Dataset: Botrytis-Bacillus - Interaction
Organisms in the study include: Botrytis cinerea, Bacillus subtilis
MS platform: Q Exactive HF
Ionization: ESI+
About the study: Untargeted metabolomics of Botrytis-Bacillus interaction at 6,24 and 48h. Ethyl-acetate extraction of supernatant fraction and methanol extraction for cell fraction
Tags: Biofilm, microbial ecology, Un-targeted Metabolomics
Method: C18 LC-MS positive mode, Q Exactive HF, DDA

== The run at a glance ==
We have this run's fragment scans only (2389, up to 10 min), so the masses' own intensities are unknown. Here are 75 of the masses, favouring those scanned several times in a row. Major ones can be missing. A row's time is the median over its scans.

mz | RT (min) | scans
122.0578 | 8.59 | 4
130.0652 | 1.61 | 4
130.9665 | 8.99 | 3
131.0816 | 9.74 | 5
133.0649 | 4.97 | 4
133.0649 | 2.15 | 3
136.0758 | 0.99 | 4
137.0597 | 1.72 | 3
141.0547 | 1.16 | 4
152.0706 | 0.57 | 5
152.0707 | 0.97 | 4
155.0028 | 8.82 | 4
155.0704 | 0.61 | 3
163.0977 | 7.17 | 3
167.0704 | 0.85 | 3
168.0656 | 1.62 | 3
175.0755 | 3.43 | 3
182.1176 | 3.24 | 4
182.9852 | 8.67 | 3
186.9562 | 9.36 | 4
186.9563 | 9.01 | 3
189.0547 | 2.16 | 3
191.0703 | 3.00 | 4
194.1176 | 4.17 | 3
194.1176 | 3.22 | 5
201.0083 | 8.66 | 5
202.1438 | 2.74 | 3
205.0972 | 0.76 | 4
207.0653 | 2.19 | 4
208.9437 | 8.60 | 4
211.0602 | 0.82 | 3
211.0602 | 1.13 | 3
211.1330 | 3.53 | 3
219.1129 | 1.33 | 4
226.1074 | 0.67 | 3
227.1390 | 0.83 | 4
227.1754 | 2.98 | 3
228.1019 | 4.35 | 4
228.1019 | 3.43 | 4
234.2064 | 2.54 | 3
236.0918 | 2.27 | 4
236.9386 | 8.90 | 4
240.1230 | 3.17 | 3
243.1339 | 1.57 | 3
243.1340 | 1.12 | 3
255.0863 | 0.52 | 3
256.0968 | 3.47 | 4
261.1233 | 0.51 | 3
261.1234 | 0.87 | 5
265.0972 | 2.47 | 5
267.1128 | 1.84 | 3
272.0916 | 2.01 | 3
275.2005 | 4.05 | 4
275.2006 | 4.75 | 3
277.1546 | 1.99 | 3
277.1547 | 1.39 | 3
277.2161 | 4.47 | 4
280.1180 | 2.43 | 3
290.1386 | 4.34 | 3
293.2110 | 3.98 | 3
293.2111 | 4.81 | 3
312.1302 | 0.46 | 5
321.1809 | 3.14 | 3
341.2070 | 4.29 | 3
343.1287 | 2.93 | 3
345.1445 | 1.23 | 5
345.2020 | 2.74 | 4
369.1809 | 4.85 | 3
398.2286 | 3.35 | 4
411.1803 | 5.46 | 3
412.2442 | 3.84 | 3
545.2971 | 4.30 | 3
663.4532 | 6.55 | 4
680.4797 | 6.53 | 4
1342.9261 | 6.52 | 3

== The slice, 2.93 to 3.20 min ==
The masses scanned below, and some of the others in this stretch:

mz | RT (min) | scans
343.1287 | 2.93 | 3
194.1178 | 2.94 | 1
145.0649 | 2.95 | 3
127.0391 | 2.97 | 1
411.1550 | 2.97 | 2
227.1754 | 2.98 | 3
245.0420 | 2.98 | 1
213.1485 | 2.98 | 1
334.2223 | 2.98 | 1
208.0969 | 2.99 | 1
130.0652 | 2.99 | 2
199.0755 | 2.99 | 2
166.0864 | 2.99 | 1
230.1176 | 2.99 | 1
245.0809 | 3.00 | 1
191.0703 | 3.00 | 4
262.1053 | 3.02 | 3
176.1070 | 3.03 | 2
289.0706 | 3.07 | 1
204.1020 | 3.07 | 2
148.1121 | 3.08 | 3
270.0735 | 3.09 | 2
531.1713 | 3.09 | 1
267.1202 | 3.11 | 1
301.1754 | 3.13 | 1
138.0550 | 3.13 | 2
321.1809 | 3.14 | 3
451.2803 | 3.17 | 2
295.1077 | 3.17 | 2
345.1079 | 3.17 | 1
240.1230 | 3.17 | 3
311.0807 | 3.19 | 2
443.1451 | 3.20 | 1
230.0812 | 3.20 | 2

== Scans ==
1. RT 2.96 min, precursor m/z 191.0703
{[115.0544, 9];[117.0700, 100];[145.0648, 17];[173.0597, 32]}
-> Ion formula C11H11O3+; adduct and structure open. Estimated probability 1.00.
Fragment ions:
- m/z 115.0544 C9H7+
- m/z 117.0700 C9H9+
- m/z 145.0648 C10H9O+
- m/z 173.0597 C11H9O2+

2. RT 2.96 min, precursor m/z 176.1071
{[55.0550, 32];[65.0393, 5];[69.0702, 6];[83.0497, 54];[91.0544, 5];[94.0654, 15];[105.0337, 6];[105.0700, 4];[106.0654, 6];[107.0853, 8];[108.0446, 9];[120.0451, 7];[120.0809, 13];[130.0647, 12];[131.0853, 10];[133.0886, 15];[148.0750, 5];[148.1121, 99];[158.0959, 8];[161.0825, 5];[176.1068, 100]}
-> Ion formula C11H14NO+; adduct and structure open. Estimated probability 0.99.
Fragment ions:
- m/z 55.0550 C4H7+
- m/z 65.0393 C5H5+
- m/z 69.0702 C5H9+
- m/z 83.0497 C5H7O+
- m/z 91.0544 C7H7+
- m/z 94.0654 C6H8N+
- m/z 105.0337 C7H5O+
- m/z 105.0700 C8H9+
- m/z 106.0654 C7H8N+
- m/z 107.0853 C8H11+
- m/z 108.0446 C6H6NO+
- m/z 120.0451 C7H6NO+
- m/z 120.0809 C8H10N+
- m/z 130.0647 C9H8N+
- m/z 131.0853 C10H11+
- m/z 148.0750 C9H10NO+
- m/z 148.1121 C10H14N+
- m/z 158.0959 C11H12N+
- m/z 176.1068 precursor

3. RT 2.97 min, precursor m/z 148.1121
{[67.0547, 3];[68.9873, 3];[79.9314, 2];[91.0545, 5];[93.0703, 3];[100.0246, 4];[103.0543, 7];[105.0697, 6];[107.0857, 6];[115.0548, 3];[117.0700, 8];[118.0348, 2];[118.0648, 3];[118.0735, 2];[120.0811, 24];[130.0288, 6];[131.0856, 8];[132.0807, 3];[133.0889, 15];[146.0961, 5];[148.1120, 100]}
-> Ion formula C10H14N+; adduct and structure open. Estimated probability 1.00.
Fragment ions:
- m/z 67.0547 C5H7+
- m/z 91.0545 C7H7+
- m/z 93.0703 C7H9+
- m/z 103.0543 C8H7+
- m/z 105.0697 C8H9+
- m/z 107.0857 C8H11+
- m/z 117.0700 C9H9+
- m/z 118.0648 C8H8N+
- m/z 120.0811 C8H10N+
- m/z 131.0856 C10H11+
- m/z 132.0807 C9H10N+
- m/z 133.0889 C9H11N+•
- m/z 148.1120 precursor

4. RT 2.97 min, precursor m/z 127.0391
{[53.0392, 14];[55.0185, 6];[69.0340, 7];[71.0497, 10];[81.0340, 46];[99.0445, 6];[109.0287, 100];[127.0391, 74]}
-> Ion formula C6H7O3+; adduct and structure open. Estimated probability 1.00.
Fragment ions:
- m/z 53.0392 C4H5+
- m/z 55.0185 C3H3O+
- m/z 69.0340 C4H5O+
- m/z 71.0497 C4H7O+
- m/z 81.0340 C5H5O+
- m/z 99.0445 C5H7O2+
- m/z 109.0287 C6H5O2+
- m/z 127.0391 precursor

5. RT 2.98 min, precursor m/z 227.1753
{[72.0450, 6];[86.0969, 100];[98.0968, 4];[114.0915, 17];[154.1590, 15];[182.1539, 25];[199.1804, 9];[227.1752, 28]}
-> Ion formula C12H23N2O2+; adduct and structure open. Estimated probability 1.00.
Fragment ions:
- m/z 72.0450 C3H6NO+
- m/z 86.0969 C5H12N+
- m/z 98.0968 C6H12N+
- m/z 114.0915 C6H12NO+
- m/z 154.1590 C10H20N+
- m/z 182.1539 C11H20NO+
- m/z 199.1804 C11H23N2O+
- m/z 227.1752 precursor

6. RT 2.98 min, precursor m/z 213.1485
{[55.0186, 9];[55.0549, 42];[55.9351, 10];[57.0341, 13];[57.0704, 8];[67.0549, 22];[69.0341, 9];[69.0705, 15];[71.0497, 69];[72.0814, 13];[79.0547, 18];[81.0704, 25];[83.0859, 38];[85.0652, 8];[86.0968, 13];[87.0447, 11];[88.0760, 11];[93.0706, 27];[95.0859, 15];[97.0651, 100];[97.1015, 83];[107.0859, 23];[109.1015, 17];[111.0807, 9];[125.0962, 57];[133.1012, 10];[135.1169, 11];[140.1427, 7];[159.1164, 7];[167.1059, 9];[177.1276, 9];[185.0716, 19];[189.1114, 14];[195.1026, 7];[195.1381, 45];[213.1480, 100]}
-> The ion is best explained as C12H21O3+.
Fragment ions:
- m/z 55.0186 C3H3O+
- m/z 55.0549 C4H7+
- m/z 57.0341 C3H5O+
- m/z 57.0704 C4H9+
- m/z 67.0549 C5H7+
- m/z 69.0341 C4H5O+
- m/z 69.0705 C5H9+
- m/z 71.0497 C4H7O+
- m/z 79.0547 C6H7+
- m/z 81.0704 C6H9+
- m/z 83.0859 C6H11+
- m/z 85.0652 C5H9O+
- m/z 87.0447 C4H7O2+
- m/z 93.0706 C7H9+
- m/z 95.0859 C7H11+
- m/z 97.0651 C6H9O+
- m/z 97.1015 C7H13+
- m/z 107.0859 C8H11+
- m/z 109.1015 C8H13+
- m/z 111.0807 C7H11O+
- m/z 125.0962 C8H13O+
- m/z 133.1012 C10H13+
- m/z 135.1169 C10H15+
- m/z 159.1164 C12H15+
- m/z 177.1276 C12H17O+
- m/z 195.1381 C12H19O2+
- m/z 213.1480 precursor

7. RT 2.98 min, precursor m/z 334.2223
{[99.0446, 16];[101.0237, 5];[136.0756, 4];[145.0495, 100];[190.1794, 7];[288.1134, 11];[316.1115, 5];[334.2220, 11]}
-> Ion formula C16H32NO6+; adduct and structure open. Estimated probability 0.98.
Fragment ions:
- m/z 99.0446 C5H7O2+
- m/z 101.0237 C4H5O3+
- m/z 136.0756 C8H10NO+
- m/z 145.0495 C6H9O4+
- m/z 334.2220 precursor

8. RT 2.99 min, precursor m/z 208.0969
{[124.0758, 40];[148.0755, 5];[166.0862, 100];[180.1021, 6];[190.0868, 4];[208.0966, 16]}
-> C11H14NO3+; most likely C11H13NO3 as [M+H]+. No structure assigned. Estimated probability 0.94.
Fragment ions:
- m/z 124.0758 C7H10NO+
- m/z 148.0755 C9H10NO+
- m/z 166.0862 C9H12NO2+
- m/z 180.1021 C10H14NO2+
- m/z 190.0868 C11H12NO2+
- m/z 208.0966 precursor

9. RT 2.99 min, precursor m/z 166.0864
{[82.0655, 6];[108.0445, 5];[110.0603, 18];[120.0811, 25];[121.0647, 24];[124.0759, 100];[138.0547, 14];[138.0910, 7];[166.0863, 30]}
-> Ion formula C9H12NO2+; adduct and structure open. Estimated probability 1.00.
Fragment ions:
- m/z 82.0655 C5H8N+
- m/z 108.0445 C6H6NO+
- m/z 110.0603 C6H8NO+
- m/z 120.0811 C8H10N+
- m/z 121.0647 C8H9O+
- m/z 124.0759 C7H10NO+
- m/z 138.0547 C7H8NO2+
- m/z 138.0910 C8H12NO+
- m/z 166.0863 precursor

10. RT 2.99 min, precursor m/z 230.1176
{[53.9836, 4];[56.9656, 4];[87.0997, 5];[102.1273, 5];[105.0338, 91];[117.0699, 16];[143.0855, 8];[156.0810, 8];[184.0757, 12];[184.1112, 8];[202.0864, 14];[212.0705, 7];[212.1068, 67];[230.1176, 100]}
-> Ion formula C14H16NO2+; adduct and structure open. Estimated probability 0.99.
Fragment ions:
- m/z 105.0338 C7H5O+
- m/z 117.0699 C9H9+
- m/z 143.0855 C11H11+
- m/z 156.0810 C11H10N+
- m/z 184.0757 C12H10NO+
- m/z 202.0864 C12H12NO2+
- m/z 212.1068 C14H14NO+
- m/z 230.1176 precursor

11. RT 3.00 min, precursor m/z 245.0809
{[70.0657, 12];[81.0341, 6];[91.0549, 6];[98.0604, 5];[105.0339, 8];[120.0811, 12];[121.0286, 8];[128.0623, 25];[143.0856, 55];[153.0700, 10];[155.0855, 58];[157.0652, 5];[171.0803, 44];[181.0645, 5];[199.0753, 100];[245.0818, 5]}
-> Level 4: C14H12O4 | [M+H]+.
Fragment ions:
- m/z 81.0341 C5H5O+
- m/z 91.0549 C7H7+
- m/z 105.0339 C7H5O+
- m/z 121.0286 C7H5O2+
- m/z 128.0623 C10H8+•
- m/z 143.0856 C11H11+
- m/z 153.0700 C12H9+
- m/z 155.0855 C12H11+
- m/z 157.0652 C11H9O+
- m/z 171.0803 C12H11O+
- m/z 181.0645 C13H9O+
- m/z 199.0753 C13H11O2+
- m/z 245.0818 precursor

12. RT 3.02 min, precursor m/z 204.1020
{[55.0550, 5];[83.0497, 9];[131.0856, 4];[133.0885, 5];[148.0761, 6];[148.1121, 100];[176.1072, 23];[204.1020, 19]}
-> Ion formula C12H14NO2+; adduct and structure open. Possibly formed in the source. Estimated probability 0.99.
Fragment ions:
- m/z 55.0550 C4H7+
- m/z 83.0497 C5H7O+
- m/z 131.0856 C10H11+
- m/z 148.0761 C9H10NO+
- m/z 148.1121 C10H14N+
- m/z 176.1072 C11H14NO+
- m/z 204.1020 precursor

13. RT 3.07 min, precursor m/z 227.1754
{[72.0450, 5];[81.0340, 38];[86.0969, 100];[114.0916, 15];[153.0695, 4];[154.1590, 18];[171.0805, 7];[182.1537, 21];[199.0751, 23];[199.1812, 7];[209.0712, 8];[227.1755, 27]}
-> C12H23N2O2+; most likely C12H22N2O2 as [M+H]+. No structure assigned. Estimated probability 0.95. Likely class: Carboxylic acids and derivatives.
Fragment ions:
- m/z 72.0450 C3H6NO+
- m/z 81.0340 C5H5O+
- m/z 86.0969 C5H12N+
- m/z 114.0916 C6H12NO+
- m/z 154.1590 C10H20N+
- m/z 182.1537 C11H20NO+
- m/z 199.1812 C11H23N2O+
- m/z 227.1755 precursor
Candidates, with the chance of each:
- Cyclo(L-leucyl-leucyl), CC(C)CC1NC(=O)C(CC(C)C)NC1=O as [M+H]+ 0.34
- Leucylleucine, CC(C)CC(N)C(=O)NC(CC(C)C)C(=O)O as [M+H-H2O]+ 0.05
- Cyclo-(Leu-Ile), CCC(C)C1N=C(O)C(CC(C)C)N=C1O as [M+H]+ 0.05
- none of these 0.56

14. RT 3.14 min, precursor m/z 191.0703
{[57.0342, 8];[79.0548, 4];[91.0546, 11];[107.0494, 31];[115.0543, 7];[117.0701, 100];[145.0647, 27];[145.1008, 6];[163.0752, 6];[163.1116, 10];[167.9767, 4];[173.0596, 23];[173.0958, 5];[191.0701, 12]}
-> Ion formula C11H11O3+; adduct and structure open. Estimated probability 1.00.
Fragment ions:
- m/z 57.0342 C3H5O+
- m/z 79.0548 C6H7+
- m/z 91.0546 C7H7+
- m/z 107.0494 C7H7O+
- m/z 115.0543 C9H7+
- m/z 117.0701 C9H9+
- m/z 145.0647 C10H9O+
- m/z 163.0752 C10H11O2+
- m/z 173.0596 C11H9O2+
- m/z 191.0701 precursor

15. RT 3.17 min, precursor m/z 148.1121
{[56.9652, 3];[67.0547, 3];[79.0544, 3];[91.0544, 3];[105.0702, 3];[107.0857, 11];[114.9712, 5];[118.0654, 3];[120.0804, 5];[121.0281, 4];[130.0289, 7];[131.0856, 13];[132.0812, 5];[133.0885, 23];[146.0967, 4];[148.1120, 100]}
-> Ion formula C10H14N+; adduct and structure open. Estimated probability 1.00.
Fragment ions:
- m/z 67.0547 C5H7+
- m/z 79.0544 C6H7+
- m/z 91.0544 C7H7+
- m/z 105.0702 C8H9+
- m/z 107.0857 C8H11+
- m/z 118.0654 C8H8N+
- m/z 120.0804 C8H10N+
- m/z 131.0856 C10H11+
- m/z 132.0812 C9H10N+
- m/z 148.1120 precursor

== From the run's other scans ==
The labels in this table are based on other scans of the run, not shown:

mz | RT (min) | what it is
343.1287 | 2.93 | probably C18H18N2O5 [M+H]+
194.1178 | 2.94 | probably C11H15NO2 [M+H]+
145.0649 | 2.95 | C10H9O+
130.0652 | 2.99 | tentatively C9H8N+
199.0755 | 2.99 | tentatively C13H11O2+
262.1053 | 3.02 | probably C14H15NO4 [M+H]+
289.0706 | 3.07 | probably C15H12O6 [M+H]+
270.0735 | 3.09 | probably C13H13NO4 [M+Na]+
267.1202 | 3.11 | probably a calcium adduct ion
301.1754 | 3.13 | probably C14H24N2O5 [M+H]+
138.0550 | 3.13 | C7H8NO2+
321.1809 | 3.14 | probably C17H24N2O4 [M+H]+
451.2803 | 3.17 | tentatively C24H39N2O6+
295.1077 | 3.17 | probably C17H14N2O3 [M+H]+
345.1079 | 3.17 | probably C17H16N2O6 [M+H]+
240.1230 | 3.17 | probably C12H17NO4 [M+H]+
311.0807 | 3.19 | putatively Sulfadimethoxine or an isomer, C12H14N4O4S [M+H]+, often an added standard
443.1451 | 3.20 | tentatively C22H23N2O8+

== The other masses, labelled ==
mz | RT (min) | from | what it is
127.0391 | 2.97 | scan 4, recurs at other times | C6H7O3+ (perhaps background, or a peak's tail)
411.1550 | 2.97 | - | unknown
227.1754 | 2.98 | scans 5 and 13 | probably C12H22N2O2 [M+H]+
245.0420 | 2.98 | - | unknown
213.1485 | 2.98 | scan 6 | C12H21O3+
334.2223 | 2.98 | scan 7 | C16H32NO6+
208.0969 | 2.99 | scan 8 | probably C11H13NO3 [M+H]+
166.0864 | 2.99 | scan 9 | C9H12NO2+
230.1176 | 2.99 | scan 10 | C14H16NO2+
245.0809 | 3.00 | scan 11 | probably C14H12O4 [M+H]+
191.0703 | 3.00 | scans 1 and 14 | C11H11O3+
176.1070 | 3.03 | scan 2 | C11H14NO+
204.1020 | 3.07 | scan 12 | C12H14NO2+
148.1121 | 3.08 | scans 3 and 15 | C10H14N+
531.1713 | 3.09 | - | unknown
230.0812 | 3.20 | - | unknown